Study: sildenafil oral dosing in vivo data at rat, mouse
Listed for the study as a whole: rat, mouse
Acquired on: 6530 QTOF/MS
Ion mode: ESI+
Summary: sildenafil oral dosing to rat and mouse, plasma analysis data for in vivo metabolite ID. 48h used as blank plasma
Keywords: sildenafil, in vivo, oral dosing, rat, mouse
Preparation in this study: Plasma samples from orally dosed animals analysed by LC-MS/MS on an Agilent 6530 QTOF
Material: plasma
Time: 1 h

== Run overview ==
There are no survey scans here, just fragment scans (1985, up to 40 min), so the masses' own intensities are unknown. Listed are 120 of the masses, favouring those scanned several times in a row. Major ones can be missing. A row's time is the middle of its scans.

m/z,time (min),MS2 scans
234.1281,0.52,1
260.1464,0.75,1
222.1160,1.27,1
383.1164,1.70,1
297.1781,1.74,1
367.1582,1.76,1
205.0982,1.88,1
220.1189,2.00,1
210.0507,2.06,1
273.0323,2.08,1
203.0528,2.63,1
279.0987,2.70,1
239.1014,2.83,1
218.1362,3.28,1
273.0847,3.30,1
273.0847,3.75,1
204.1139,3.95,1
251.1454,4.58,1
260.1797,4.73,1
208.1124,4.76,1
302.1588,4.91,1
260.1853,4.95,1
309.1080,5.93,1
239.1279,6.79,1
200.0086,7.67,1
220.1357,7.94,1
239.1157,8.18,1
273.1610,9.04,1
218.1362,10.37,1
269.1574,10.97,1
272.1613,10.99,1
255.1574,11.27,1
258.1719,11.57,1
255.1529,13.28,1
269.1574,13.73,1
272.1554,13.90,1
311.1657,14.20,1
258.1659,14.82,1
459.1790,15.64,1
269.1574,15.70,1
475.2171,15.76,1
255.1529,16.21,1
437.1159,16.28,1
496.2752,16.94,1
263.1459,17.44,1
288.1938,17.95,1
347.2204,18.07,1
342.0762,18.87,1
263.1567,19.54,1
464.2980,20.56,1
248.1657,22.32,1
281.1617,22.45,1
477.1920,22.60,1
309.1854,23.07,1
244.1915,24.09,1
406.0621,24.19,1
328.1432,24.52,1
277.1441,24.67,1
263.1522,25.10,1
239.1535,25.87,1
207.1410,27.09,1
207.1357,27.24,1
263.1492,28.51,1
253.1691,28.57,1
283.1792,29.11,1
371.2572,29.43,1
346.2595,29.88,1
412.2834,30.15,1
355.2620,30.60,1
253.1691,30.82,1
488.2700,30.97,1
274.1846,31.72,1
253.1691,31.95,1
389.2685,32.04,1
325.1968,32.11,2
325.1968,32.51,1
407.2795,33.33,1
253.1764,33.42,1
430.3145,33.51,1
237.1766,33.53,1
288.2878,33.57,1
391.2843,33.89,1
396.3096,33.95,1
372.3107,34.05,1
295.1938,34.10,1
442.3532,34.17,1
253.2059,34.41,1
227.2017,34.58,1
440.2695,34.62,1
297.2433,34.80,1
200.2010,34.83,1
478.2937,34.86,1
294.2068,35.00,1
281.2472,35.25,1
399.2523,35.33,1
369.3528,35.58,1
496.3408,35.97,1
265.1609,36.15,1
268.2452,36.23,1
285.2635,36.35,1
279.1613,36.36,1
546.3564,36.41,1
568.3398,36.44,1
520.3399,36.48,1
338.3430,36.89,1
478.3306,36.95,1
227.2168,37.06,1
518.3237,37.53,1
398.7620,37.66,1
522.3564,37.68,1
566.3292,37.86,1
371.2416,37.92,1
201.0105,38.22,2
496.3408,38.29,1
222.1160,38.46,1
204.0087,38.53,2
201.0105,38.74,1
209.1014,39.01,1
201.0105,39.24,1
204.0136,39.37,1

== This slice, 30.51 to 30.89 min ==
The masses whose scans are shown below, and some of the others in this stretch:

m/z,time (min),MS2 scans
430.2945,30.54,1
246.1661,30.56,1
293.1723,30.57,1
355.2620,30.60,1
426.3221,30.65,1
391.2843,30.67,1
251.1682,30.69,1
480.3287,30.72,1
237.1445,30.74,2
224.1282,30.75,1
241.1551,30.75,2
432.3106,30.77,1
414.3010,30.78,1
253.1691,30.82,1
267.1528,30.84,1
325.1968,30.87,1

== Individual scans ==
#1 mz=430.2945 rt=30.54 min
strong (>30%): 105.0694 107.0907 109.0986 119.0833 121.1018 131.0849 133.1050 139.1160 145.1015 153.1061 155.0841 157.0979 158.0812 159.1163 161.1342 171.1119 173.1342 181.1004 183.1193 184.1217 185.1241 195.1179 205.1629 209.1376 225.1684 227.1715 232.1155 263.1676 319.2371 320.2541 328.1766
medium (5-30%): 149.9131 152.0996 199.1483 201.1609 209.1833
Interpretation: Tentative composition C26H40NO4+. A better scan would help confirm this. Much of the strong signal is not assigned to this ion.

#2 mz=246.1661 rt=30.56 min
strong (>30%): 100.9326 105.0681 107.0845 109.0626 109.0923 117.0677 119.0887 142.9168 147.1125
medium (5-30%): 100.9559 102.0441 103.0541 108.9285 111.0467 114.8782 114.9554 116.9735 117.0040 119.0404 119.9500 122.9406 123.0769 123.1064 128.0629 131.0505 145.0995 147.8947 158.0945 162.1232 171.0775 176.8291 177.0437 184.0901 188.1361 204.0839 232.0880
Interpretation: No confident match or formula.

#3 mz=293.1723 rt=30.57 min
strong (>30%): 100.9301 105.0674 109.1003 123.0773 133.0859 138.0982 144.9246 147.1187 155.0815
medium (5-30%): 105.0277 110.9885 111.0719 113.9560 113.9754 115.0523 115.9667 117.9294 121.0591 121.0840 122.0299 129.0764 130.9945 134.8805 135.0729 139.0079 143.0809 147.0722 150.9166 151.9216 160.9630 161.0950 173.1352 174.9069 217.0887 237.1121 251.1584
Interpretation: By mass alone: 133.0859 C6H13O3+.

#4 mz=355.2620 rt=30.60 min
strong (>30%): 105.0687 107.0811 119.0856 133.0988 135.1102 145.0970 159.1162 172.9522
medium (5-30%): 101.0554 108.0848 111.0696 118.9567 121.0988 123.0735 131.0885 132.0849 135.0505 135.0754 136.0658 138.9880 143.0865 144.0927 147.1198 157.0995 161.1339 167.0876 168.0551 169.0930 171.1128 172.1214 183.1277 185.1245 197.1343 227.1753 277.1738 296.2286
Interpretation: By mass alone: 145.0970 C6H13N2O2+, 119.0856 C9H11+, 107.0811 C3H11N2O2+.

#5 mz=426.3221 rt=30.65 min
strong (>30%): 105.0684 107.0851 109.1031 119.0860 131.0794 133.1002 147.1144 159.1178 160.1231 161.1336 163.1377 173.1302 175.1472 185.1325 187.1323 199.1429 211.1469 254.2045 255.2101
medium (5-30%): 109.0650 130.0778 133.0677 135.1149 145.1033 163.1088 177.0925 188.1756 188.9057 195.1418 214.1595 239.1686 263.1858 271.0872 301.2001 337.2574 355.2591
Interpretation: The ion is C24H44NO5+.

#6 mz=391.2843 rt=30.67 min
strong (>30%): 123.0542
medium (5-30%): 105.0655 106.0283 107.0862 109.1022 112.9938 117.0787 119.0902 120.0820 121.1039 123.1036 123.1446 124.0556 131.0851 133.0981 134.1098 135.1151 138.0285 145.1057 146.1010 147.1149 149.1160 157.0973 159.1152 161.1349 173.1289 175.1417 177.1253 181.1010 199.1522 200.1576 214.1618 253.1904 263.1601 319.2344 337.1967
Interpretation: The ion is C24H39O4+. A better scan would help confirm this. Much of the strong signal is not assigned to this ion.

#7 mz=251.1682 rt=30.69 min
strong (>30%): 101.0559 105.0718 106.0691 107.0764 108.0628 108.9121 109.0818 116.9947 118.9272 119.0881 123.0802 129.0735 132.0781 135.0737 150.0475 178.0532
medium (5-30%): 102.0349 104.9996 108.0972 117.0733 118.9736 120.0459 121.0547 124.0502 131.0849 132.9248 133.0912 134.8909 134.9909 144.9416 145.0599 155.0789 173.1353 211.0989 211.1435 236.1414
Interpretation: Not annotated.

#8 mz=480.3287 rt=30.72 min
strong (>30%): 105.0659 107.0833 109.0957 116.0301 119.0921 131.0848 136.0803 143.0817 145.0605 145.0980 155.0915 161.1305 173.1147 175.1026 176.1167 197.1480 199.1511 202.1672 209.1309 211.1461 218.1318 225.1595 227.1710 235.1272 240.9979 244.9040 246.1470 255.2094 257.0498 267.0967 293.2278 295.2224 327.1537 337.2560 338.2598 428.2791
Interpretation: By mass alone: 145.0605 C5H9N2O3+, 143.0817 C6H11N2O2+, 105.0659 C3H9N2O2+.

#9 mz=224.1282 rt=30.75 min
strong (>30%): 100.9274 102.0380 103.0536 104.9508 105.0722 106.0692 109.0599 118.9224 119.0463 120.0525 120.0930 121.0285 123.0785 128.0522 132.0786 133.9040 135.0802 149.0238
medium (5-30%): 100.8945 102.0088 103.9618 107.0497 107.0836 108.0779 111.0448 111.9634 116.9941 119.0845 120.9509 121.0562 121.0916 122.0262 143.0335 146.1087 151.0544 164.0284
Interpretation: Tentative composition C12H18NO3+. Much of the strong signal is not assigned to this ion.

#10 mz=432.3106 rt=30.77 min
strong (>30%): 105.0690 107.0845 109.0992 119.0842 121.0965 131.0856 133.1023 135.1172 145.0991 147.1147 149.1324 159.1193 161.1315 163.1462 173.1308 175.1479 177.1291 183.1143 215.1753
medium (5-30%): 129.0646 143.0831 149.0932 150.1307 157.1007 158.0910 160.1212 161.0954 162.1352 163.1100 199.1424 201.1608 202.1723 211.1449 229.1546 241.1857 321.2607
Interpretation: The ion is C26H42NO4+. A better scan would help confirm this. Much of the strong signal is not assigned to this ion.

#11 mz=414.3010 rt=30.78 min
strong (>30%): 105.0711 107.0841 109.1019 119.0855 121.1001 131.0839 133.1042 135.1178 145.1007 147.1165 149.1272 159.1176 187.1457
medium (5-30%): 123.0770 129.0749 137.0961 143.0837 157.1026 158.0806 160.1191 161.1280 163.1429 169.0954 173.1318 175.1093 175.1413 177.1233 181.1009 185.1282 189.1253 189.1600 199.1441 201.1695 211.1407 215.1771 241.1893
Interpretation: The ion is C26H40NO3+.

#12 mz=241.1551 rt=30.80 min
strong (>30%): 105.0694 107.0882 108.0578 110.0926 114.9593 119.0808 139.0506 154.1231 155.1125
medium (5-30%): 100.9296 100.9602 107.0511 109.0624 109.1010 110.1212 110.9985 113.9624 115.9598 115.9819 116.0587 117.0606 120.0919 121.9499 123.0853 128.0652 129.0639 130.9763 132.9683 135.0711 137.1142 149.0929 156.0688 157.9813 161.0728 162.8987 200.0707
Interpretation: Assigned product ions: 154.1231 C9H16NO+, 139.0506 C6H7N2O2+, 119.0808 C4H11N2O2+, 105.0694 C8H9+. Tentative composition C12H21N2O3+. Much of the strong signal is not assigned to this ion.

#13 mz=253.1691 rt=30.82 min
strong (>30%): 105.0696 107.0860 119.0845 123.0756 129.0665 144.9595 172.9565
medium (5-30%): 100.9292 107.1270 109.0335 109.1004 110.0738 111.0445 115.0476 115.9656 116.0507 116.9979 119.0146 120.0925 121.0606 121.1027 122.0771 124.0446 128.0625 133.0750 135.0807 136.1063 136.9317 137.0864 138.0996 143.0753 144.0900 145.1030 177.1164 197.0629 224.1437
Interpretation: By mass alone: 107.0860 C8H11+, 105.0696 C8H9+.

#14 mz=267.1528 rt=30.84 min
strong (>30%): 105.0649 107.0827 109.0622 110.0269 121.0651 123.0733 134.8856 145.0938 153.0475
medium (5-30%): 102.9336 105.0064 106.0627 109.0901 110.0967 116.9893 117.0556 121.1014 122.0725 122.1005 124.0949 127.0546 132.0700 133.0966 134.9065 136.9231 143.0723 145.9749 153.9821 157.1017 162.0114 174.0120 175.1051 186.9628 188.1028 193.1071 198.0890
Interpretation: By mass alone: 121.1014 C9H13+, 121.0651 C8H9O+, 110.0967 C7H12N+.

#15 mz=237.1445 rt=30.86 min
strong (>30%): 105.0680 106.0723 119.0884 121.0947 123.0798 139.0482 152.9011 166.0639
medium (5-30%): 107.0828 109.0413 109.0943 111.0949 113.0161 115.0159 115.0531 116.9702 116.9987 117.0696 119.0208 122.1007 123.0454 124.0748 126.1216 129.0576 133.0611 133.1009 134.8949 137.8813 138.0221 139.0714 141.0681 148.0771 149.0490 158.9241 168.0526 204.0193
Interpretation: Not annotated.

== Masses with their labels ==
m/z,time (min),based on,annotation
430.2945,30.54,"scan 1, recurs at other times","tentatively C26H40NO4+ (the spectrum may be mixed) (perhaps background, or a peak's tail)"
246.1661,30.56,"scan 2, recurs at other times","unknown (perhaps background, or a peak's tail)"
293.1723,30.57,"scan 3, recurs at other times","unknown (perhaps background, or a peak's tail)"
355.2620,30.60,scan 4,unknown
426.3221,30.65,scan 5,probably C24H44NO5+
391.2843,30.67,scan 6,probably C24H39O4+ (the spectrum may be mixed)
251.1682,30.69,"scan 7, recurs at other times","unknown (perhaps background, or a peak's tail)"
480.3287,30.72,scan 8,unknown
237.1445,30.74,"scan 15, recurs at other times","unknown (perhaps background, or a peak's tail)"
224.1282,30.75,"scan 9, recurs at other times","tentatively C12H18NO3+ (the spectrum may be mixed) (perhaps background, or a peak's tail)"
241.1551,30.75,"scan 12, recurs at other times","tentatively C12H21N2O3+ (the spectrum may be mixed) (perhaps background, or a peak's tail)"
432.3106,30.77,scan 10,probably C26H42NO4+ (the spectrum may be mixed)
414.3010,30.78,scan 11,probably C26H40NO3+
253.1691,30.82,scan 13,unknown
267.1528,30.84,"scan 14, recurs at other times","unknown (perhaps background, or a peak's tail)"
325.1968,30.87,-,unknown